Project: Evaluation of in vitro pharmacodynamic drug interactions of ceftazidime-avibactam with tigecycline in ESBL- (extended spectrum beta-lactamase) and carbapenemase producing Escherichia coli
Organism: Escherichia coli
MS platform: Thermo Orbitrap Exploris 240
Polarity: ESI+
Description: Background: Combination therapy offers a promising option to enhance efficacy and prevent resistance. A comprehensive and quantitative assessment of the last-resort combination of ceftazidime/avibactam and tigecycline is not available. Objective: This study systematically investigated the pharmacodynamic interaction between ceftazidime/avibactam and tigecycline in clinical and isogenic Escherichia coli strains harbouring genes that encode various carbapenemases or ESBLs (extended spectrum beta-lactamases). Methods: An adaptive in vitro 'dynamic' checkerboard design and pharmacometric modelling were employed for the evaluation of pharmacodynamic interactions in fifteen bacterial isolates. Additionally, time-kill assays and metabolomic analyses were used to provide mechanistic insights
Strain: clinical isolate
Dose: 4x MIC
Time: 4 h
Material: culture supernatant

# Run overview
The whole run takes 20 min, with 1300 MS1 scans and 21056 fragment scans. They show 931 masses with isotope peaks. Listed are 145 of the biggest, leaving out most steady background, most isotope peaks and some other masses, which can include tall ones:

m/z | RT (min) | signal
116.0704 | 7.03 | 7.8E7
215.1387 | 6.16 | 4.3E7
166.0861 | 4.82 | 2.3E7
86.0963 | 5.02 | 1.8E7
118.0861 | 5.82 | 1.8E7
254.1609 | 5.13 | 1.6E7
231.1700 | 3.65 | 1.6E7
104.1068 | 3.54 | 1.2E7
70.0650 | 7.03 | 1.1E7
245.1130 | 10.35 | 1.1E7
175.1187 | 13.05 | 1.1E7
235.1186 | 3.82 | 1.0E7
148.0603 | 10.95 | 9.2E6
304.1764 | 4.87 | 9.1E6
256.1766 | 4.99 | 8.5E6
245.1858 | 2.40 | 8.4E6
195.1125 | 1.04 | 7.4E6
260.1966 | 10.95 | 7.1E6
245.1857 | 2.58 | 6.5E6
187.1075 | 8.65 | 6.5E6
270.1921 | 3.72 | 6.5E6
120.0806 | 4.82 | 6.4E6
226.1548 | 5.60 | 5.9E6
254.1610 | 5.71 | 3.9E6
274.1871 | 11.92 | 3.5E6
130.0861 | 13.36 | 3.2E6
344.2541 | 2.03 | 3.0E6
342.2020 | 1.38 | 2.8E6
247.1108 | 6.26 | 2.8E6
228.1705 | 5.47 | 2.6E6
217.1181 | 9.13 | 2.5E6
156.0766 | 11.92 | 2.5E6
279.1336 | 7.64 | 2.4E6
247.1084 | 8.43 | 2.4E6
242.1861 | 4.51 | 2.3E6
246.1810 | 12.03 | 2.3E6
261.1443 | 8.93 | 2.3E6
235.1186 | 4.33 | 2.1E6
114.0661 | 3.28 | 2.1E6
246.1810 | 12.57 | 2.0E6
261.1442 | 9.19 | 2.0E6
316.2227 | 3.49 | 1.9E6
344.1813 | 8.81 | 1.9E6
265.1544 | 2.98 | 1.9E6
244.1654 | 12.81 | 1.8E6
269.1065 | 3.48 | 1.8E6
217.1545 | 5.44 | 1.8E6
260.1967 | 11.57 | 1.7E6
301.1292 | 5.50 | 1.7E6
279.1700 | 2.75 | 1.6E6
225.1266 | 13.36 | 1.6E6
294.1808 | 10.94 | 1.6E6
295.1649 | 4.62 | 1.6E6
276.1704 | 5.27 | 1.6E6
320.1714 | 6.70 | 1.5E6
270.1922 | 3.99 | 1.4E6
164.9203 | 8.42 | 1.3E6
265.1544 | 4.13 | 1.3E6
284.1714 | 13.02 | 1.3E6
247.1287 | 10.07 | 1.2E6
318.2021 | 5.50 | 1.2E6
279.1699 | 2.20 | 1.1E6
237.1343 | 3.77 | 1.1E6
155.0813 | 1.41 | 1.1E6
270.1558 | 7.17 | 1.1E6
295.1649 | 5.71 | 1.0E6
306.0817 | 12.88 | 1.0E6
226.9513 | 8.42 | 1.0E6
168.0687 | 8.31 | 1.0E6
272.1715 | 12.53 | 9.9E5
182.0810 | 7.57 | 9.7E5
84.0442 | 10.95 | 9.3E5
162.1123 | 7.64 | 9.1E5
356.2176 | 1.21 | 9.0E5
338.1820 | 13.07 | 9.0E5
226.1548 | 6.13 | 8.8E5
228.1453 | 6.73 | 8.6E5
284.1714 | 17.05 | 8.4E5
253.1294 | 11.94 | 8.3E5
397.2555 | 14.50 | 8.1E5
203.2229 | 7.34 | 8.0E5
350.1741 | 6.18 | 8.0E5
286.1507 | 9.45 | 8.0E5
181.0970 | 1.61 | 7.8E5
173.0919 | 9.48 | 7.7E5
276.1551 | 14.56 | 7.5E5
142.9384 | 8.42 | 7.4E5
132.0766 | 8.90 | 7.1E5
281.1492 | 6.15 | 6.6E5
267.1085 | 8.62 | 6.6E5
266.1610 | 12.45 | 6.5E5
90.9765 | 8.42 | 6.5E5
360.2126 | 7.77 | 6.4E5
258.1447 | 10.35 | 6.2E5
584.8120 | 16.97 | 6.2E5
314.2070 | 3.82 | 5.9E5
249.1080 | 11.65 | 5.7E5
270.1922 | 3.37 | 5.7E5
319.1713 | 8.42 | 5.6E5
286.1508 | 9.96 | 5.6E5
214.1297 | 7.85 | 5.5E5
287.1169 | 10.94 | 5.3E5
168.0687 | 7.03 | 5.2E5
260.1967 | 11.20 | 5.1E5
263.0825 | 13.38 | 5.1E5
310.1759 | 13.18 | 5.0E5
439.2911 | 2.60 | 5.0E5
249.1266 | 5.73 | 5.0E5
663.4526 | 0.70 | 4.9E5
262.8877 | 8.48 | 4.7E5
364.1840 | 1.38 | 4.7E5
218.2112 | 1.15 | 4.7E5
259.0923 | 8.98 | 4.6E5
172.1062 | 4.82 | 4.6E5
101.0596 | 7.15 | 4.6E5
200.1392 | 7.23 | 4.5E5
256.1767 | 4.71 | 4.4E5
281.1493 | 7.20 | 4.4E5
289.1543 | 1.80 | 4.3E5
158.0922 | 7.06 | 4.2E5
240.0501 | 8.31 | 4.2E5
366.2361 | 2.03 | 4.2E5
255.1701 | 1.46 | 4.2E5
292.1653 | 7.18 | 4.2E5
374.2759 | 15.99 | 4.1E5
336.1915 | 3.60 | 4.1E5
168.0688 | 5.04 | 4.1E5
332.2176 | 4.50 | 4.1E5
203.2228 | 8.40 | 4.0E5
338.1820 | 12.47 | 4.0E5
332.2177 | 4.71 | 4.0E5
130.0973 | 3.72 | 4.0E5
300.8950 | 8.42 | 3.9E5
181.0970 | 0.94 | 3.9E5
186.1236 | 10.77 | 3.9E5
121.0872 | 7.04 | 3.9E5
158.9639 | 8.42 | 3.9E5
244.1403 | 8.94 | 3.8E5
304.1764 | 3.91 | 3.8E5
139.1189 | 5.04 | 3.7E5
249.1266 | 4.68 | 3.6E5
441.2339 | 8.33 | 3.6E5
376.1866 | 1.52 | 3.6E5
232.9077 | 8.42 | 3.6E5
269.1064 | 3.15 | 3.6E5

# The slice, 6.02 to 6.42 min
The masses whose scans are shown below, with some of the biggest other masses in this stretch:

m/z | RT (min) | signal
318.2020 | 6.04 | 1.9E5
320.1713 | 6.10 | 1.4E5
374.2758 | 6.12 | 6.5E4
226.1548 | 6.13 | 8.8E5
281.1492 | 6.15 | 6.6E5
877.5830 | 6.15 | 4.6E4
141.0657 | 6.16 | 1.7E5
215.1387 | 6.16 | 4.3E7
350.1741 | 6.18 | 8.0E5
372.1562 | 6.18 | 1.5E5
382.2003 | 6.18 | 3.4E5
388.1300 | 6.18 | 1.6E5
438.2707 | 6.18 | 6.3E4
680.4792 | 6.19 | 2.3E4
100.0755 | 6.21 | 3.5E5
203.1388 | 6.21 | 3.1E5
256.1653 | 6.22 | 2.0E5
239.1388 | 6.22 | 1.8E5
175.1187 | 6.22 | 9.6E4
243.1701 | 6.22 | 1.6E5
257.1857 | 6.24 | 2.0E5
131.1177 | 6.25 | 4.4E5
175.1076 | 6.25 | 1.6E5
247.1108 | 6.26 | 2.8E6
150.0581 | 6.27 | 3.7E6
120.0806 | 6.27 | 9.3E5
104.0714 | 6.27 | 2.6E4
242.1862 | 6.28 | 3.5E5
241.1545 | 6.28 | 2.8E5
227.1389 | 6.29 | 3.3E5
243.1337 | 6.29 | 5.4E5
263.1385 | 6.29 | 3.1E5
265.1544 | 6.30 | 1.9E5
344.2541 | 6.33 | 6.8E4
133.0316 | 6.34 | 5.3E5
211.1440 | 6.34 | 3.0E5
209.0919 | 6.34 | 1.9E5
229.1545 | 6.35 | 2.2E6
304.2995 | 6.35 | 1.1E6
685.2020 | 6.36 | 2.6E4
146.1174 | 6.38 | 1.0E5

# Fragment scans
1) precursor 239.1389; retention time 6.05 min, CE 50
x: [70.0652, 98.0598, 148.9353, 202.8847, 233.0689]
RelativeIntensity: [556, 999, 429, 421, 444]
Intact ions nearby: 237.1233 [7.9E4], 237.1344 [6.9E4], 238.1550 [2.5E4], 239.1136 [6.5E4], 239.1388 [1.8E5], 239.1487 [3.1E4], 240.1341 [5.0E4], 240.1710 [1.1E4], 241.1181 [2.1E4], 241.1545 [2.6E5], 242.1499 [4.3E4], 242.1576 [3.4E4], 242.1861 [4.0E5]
Fragment formulas: 98.0598 C5H8NO+, 70.0652 C4H8N+. Tentative composition C12H19N2O3+.

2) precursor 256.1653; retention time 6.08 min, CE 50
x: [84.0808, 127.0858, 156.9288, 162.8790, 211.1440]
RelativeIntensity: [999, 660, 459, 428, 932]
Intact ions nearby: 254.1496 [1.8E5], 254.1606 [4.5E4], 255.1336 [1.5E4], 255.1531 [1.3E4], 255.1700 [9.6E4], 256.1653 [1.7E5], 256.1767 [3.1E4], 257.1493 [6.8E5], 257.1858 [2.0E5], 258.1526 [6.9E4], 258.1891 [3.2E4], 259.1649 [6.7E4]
Tentative composition C12H22N3O3+.
Ranked candidates for C12H21N3O3 [M+H]+:
Pyrrolysine, CC1CC=NC1C(=O)NCCCCC(N)C(=O)O 34%
other 66%

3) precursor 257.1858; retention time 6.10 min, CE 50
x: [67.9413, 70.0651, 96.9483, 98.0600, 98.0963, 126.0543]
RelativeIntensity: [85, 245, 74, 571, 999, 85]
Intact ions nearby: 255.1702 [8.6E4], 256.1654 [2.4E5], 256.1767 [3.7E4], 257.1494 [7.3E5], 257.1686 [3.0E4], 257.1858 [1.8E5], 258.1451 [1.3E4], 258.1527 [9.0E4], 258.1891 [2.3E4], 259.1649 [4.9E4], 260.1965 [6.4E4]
Tentative composition C13H25N2O3+. The spectrum may be mixed.

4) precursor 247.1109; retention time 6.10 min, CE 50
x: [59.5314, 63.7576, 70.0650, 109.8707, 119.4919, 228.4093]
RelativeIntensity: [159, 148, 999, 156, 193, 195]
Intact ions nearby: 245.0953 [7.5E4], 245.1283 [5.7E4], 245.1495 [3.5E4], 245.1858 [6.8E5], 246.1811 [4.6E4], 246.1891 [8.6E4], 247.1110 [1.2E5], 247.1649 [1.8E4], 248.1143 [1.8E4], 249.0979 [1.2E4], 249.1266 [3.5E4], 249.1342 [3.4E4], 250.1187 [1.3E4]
Tentatively Methionylproline, CSCCC(N)C(=O)N1CCCC1C(=O)O or a related isomer (C10H18N2O3S, [M+H]+). A better scan would help confirm this.

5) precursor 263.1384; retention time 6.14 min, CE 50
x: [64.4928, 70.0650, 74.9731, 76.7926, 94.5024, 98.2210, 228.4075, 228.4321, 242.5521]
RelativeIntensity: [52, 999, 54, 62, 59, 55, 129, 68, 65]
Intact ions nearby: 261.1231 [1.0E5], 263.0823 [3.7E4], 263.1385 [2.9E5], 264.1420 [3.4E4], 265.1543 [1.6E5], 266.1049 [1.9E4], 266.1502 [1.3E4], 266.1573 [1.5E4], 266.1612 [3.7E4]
Likely formula C14H18N2O3 ([M+H]+, ion C14H19N2O3+). A better scan would help confirm this.
Ranked candidates for C14H18N2O3 [M+H]+:
Prolylyphenylalanine, O=C(O)C(Cc1ccccc1)NC(=O)C1CCCN1 24%
other 76%

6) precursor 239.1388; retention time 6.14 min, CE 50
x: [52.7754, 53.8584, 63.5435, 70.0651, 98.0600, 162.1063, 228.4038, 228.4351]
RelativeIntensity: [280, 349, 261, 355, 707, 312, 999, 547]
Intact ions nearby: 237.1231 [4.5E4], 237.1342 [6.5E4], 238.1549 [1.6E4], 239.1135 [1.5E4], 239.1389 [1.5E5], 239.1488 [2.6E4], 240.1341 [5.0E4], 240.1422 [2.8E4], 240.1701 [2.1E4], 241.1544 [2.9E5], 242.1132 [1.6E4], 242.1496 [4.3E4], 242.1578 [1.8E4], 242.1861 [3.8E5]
The ion is C12H19N2O3+. Much of the strong signal is not assigned to this ion.

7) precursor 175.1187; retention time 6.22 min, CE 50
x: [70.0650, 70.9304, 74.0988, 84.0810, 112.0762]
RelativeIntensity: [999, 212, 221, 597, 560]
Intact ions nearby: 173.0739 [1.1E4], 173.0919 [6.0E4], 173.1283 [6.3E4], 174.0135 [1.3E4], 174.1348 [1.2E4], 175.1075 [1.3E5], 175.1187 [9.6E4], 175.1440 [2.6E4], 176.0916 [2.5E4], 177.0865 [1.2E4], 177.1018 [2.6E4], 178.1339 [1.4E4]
Likely formula C6H14N4O2 ([M+H]+, ion C6H15N4O2+). The spectrum may be mixed.
Ranked candidates for C6H14N4O2 [M+H]+:
Arginine, NC(N)=NCCCC(N)C(=O)O 26%
other 74%

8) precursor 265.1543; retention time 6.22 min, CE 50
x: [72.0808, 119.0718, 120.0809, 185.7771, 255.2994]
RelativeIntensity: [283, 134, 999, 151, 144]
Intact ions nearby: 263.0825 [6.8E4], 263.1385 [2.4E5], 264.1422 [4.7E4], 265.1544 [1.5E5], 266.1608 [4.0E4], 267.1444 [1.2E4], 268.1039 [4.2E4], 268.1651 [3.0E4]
Peaks explained: 120.0809 C8H10N+, 72.0808 C4H10N+. Likely formula C14H20N2O3 ([M+H]+, ion C14H21N2O3+).
Ranked candidates for C14H20N2O3 [M+H]+:
Phenylalanylvaline, CC(C)C(NC(=O)C(N)Cc1ccccc1)C(=O)O 18%
Valylphenylalanine, CC(C)C(N)C(=O)NC(Cc1ccccc1)C(=O)O 6%
other 76%

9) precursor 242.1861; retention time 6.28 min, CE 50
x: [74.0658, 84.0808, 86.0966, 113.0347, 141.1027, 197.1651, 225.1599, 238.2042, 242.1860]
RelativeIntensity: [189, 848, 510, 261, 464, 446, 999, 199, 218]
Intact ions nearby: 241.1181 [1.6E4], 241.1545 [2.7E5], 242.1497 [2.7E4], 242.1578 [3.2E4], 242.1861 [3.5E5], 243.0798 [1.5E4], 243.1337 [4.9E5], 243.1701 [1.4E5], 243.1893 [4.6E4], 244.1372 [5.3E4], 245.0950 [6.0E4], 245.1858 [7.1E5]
Fragments: 225.1599 C12H21N2O2+, 84.0808 C5H10N+. Likely formula C12H23N3O2 ([M+H]+, ion C12H24N3O2+).
Ranked candidates for C12H23N3O2 [M+H]+:
3-(4-aminobutyl)-6-(2-methylpropyl)piperazine-2,5-dione, CC(C)CC1NC(=O)C(CCCCN)NC1=O 22%
3-(4-aminobutyl)-6-[(2S)-butan-2-yl]piperazine-2,5-dione, CCC(C)C1NC(=O)C(CCCCN)NC1=O (in silico) 10%
other 68%

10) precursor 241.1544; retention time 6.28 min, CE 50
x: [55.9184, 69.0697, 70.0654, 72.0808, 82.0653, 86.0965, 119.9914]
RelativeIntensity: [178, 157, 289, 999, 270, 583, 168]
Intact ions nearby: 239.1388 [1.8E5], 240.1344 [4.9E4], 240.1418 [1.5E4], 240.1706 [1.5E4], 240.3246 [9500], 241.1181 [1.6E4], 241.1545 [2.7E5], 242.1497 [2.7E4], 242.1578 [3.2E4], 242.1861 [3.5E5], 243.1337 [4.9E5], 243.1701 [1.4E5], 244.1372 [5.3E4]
The ion is C12H21N2O3+.

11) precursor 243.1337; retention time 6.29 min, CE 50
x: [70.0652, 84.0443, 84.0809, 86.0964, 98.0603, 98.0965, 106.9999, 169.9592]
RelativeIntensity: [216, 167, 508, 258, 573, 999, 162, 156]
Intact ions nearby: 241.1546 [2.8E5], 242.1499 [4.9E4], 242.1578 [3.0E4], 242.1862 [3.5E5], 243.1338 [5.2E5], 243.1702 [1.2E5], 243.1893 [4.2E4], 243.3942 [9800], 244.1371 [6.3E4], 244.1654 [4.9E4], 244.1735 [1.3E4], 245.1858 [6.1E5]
The ion is C11H19N2O4+.

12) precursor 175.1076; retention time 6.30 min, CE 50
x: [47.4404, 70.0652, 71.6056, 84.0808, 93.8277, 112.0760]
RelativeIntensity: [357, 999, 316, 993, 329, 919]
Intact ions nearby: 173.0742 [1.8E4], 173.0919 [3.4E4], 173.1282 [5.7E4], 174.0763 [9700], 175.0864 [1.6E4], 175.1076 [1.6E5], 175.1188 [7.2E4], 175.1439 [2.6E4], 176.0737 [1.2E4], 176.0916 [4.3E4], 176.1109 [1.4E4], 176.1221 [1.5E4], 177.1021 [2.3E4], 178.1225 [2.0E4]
Assigned product ions: 112.0760 C6H10NO+, 84.0808 C5H10N+, 70.0652 C4H8N+. The ion is C7H15N2O3+.
Ranked candidates for C7H14N2O3 [M+H]+:
N-epsilon-Formyl-L-lysine, NC(CCCCNC=O)C(=O)O 14%
other 86%

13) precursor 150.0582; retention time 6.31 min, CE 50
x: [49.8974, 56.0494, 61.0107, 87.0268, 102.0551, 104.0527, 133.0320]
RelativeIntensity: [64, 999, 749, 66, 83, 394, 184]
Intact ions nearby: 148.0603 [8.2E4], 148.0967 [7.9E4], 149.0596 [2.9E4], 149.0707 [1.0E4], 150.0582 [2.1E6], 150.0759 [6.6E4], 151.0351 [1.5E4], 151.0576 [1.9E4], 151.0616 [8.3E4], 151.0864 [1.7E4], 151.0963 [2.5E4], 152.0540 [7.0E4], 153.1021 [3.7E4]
Fragment formulas: 133.0320 C5H9O2S+, 104.0527 C4H10NS+, 102.0551 C4H8NO2+, 61.0107 C2H5S+, 56.0494 C3H6N+. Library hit: Methionine; C5H11NO2S; [M+H]+; CSCCC(N)C(=O)O.

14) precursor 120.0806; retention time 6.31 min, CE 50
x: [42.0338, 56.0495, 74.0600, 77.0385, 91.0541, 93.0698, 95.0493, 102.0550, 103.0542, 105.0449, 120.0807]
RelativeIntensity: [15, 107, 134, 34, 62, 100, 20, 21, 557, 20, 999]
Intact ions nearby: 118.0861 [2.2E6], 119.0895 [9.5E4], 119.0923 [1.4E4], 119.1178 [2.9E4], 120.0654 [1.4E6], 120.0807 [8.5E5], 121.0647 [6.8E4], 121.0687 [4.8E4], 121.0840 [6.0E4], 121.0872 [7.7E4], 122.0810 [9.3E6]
The ion is C8H10N+. May be an in-source fragment.

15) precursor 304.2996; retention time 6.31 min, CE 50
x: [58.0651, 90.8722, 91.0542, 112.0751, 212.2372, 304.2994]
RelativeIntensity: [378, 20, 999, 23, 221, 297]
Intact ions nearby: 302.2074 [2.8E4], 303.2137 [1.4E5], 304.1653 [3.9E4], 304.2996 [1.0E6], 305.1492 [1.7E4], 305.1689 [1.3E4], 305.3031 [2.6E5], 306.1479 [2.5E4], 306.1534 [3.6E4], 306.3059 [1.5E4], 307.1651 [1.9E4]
[M]+ of C21H38N: Benzododecinium, CCCCCCCCCCCC[N+](C)(C)Cc1ccccc1, or an isomer much like it.

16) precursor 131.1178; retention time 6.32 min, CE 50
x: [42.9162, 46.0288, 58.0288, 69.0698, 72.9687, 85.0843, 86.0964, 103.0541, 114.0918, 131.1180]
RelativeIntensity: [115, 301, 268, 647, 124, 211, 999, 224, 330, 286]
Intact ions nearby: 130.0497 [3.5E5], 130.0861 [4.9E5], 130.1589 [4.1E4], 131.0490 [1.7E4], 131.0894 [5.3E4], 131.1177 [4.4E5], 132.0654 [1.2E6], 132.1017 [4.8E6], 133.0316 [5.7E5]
Likely formula C6H14N2O ([M+H]+, ion C6H15N2O+). Likely class: Carboxylic acids and derivatives.
Ranked candidates for C6H14N2O [M+H]+:
N-(5-aminopentyl)formamide, NCCCCCNC=O 45%
other 55%

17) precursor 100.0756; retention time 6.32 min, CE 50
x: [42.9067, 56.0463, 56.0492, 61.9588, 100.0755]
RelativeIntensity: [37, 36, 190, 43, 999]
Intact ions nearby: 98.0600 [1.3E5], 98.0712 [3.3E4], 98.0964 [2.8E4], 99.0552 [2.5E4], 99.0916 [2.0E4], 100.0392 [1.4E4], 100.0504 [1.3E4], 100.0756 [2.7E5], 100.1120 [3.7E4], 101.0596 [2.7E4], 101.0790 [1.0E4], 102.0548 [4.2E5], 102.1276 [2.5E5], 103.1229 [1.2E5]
The ion is C5H10NO+.

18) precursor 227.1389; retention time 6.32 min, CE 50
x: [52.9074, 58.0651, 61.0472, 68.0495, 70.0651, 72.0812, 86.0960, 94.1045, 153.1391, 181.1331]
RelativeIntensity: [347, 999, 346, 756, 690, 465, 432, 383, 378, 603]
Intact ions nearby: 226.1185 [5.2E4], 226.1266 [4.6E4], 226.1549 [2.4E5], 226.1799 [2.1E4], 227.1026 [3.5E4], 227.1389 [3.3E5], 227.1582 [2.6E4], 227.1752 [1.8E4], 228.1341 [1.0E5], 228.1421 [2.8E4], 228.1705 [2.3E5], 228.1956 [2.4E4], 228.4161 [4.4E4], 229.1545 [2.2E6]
Likely formula C11H18N2O3 ([M+H]+, ion C11H19N2O3+).
Ranked candidates for C11H18N2O3 [M+H]+:
cyclo(L-Leu-L-4-Hyp), CC(C)CC1NC(=O)C2CC(O)CN2C1=O 12%
CC(C)CC1NC(=O)C2C(O)CCN2C1=O 10%
CCC(C)C1NC(=O)C2C(O)CCN2C1=O 7%
CCC(C)C1NC(=O)C2CCC(O)N2C1=O 4%
Staphyloamide A, CCC(C)C1NC(=O)C2(O)CCCN2C1=O 4%
other 63%

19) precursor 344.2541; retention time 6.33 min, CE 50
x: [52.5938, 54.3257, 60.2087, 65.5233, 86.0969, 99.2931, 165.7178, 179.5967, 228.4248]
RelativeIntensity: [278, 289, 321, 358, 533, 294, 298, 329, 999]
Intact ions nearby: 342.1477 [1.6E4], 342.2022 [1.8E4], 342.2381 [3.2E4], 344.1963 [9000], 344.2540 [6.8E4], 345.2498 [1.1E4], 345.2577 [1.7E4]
Tentative composition C17H34N3O4+. A better scan would help confirm this. Much of the strong signal is not assigned to this ion.

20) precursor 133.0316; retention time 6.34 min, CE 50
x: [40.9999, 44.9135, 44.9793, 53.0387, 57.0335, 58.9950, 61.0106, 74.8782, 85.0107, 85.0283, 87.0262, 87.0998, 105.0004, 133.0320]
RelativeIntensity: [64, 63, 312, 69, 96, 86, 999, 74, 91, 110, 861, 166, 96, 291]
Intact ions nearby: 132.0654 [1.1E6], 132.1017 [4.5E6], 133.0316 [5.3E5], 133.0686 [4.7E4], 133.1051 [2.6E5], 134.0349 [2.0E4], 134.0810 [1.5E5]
Assigned ions: 87.0262 C4H7S+, 61.0106 C2H5S+, 44.9793 CHS+. The ion is C5H9O2S+.

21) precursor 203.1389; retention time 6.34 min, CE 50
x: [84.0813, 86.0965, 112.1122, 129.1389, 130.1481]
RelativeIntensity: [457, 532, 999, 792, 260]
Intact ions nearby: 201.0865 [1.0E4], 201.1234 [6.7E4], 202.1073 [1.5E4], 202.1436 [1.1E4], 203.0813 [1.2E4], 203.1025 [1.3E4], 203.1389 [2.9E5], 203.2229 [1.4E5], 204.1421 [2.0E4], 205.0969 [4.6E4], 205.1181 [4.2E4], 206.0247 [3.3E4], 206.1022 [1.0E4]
The ion is C9H19N2O3+.

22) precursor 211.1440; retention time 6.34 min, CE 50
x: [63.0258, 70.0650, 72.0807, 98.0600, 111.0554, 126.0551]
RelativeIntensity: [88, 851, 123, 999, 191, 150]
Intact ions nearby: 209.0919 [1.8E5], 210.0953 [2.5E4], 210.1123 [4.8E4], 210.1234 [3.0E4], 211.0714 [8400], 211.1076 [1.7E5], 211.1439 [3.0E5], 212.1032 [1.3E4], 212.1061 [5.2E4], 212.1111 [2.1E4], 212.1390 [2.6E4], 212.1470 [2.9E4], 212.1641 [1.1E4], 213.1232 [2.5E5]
The ion is C11H19N2O2+.

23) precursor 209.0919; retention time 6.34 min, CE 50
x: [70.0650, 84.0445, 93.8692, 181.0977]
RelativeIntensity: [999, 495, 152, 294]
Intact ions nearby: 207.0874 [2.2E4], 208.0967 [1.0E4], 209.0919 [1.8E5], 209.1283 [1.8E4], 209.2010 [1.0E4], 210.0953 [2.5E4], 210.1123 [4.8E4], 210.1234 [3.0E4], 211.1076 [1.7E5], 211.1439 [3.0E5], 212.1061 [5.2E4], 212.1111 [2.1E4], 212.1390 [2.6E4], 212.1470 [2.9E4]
Assigned ions: 181.0977 C9H13N2O2+, 84.0445 C4H6NO+, 70.0650 C4H8N+. The ion is C10H13N2O3+. Likely class: Carboxylic acids and derivatives.
Ranked candidates:
1,7-diazatricyclo[7.3.0.03,7]dodecane-2,6,8-trione, O=C1C2CCC(=O)N2C(=O)C2CCCN12 as [M+H]+ 21%
Cyclo(Pro-Glu), O=C(O)CCC1NC(=O)C2CCCN2C1=O as [M+H-H2O]+ 10%
PyroGlu-Pro, O=C1CCC(C(=O)N2CCCC2C(=O)O)N1 as [M+H-H2O]+ 6%
other 63%

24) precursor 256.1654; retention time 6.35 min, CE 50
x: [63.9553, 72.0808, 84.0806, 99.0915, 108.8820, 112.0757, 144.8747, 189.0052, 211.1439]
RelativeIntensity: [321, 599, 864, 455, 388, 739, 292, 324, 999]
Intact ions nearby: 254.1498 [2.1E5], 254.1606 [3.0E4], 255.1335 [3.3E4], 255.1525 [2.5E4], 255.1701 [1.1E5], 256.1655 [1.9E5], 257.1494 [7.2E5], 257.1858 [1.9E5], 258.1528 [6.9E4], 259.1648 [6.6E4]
Tentative composition C12H22N3O3+.

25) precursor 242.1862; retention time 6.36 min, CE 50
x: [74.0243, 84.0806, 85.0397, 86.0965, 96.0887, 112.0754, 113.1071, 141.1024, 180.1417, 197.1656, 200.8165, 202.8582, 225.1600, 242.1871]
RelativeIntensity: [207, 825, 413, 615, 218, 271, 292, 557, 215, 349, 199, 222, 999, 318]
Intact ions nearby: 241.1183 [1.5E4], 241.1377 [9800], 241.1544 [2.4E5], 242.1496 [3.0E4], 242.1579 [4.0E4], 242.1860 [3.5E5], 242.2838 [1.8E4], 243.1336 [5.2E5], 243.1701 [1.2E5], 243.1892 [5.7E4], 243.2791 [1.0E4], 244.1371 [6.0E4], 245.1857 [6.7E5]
Likely formula C12H23N3O2 ([M+H]+, ion C12H24N3O2+).
Ranked candidates for C12H23N3O2 [M+H]+:
3-(4-aminobutyl)-6-(2-methylpropyl)piperazine-2,5-dione, CC(C)CC1NC(=O)C(CCCCN)NC1=O 34%
3-(4-aminobutyl)-6-[(2S)-butan-2-yl]piperazine-2,5-dione, CCC(C)C1NC(=O)C(CCCCN)NC1=O (in silico) 12%
other 54%

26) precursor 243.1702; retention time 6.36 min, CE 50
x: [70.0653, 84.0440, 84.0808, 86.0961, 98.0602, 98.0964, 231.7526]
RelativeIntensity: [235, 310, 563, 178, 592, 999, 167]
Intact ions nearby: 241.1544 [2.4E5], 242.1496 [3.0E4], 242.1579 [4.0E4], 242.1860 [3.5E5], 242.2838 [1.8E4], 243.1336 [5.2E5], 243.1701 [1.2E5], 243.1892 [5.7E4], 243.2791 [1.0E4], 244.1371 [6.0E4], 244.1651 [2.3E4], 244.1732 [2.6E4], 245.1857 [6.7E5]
The ion is C12H23N2O3+.

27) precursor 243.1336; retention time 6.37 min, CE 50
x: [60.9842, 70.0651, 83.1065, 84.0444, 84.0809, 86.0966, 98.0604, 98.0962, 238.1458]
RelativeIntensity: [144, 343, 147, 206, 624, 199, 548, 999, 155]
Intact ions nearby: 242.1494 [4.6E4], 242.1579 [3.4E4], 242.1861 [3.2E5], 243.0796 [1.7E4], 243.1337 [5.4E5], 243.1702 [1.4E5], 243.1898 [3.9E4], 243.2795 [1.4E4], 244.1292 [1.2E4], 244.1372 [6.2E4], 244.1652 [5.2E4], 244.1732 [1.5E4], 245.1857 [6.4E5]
Assigned product ions: 98.0962 C6H12N+, 84.0809 C5H10N+. The ion is C11H19N2O4+.

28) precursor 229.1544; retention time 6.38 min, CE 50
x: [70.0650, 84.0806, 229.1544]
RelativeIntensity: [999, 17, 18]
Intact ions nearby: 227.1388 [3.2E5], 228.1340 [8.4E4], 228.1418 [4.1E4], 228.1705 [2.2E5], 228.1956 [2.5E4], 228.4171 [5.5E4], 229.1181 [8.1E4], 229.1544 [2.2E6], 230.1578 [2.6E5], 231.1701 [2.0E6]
The ion is C11H21N2O3+.

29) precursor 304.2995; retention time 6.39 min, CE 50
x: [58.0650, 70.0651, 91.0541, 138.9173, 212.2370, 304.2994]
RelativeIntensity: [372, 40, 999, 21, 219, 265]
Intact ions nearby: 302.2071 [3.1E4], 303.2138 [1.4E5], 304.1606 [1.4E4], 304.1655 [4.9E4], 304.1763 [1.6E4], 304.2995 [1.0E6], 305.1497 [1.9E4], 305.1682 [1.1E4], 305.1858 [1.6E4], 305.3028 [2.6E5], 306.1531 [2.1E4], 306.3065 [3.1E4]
Peaks explained: 212.2370 C14H30N+, 91.0541 C7H7+, 70.0651 C4H8N+, 58.0650 C3H8N+. The ion is C21H38N+.

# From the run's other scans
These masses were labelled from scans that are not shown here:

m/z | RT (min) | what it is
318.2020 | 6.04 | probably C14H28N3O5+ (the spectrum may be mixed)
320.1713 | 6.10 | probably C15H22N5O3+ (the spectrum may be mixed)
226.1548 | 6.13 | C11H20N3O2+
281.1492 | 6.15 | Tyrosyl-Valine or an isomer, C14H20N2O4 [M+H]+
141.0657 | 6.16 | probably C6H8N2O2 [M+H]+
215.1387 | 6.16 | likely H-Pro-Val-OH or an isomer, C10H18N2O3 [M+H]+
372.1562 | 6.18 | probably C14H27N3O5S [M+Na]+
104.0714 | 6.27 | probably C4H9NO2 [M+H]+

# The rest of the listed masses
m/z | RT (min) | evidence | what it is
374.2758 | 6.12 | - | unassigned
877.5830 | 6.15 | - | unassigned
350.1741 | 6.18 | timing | probably [M+H]+ of the molecule that gives 372.1562 (C14H27N3O5S)
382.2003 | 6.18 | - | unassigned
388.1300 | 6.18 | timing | probably [M+K]+ of the molecule that gives 372.1562 (C14H27N3O5S)
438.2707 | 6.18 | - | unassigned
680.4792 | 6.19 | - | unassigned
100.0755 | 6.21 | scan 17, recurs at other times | C5H10NO+ (perhaps background, or a peak's tail)
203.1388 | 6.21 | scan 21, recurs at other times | C9H19N2O3+ (perhaps background, or a peak's tail)
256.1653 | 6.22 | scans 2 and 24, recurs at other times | tentatively C12H22N3O3+ (perhaps background, or a peak's tail)
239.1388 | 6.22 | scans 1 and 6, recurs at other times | tentatively C12H19N2O3+ (perhaps background, or a peak's tail)
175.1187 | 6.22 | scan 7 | probably C6H14N4O2 [M+H]+ (the spectrum may be mixed)
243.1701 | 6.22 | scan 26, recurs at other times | C12H23N2O3+ (perhaps background, or a peak's tail)
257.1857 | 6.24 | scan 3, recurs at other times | tentatively C13H25N2O3+ (the spectrum may be mixed) (perhaps background, or a peak's tail)
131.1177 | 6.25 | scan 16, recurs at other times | probably C6H14N2O [M+H]+ (perhaps background, or a peak's tail)
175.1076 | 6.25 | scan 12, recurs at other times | C7H15N2O3+ (perhaps background, or a peak's tail)
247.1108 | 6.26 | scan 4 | tentatively Methionylproline or an isomer, C10H18N2O3S [M+H]+
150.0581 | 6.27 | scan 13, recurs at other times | putatively Methionine, C5H11NO2S [M+H]+ (perhaps background, or a peak's tail)
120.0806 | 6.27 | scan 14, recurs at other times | C8H10N+ (perhaps background, or a peak's tail)
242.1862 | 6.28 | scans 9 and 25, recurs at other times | probably C12H23N3O2 [M+H]+ (perhaps background, or a peak's tail)
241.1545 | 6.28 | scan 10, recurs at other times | C12H21N2O3+ (perhaps background, or a peak's tail)
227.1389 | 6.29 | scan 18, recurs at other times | probably C11H18N2O3 [M+H]+ (perhaps background, or a peak's tail)
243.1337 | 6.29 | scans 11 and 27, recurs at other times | C11H19N2O4+ (perhaps background, or a peak's tail)
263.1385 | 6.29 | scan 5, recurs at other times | probably C14H18N2O3 [M+H]+ (perhaps background, or a peak's tail)
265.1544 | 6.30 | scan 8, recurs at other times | probably C14H20N2O3 [M+H]+ (perhaps background, or a peak's tail)
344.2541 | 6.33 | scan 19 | tentatively C17H34N3O4+ (the spectrum may be mixed)
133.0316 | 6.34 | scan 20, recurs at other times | C5H9O2S+ (perhaps background, or a peak's tail)
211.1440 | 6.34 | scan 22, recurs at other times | C11H19N2O2+ (perhaps background, or a peak's tail)
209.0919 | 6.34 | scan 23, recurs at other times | C10H13N2O3+ (perhaps background, or a peak's tail)
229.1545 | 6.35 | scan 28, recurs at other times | C11H21N2O3+ (perhaps background, or a peak's tail)
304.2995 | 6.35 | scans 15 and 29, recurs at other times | Benzododecinium or an isomer, C21H38N [M]+, usually a lab contaminant (perhaps background, or a peak's tail)
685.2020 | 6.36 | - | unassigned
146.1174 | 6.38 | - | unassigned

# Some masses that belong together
- At 6.18 min, 3 masses probably come from one molecule, C14H27N3O5S: 372.1562 [M+Na]+, 350.1741 [M+H]+ and 388.1300 [M+K]+.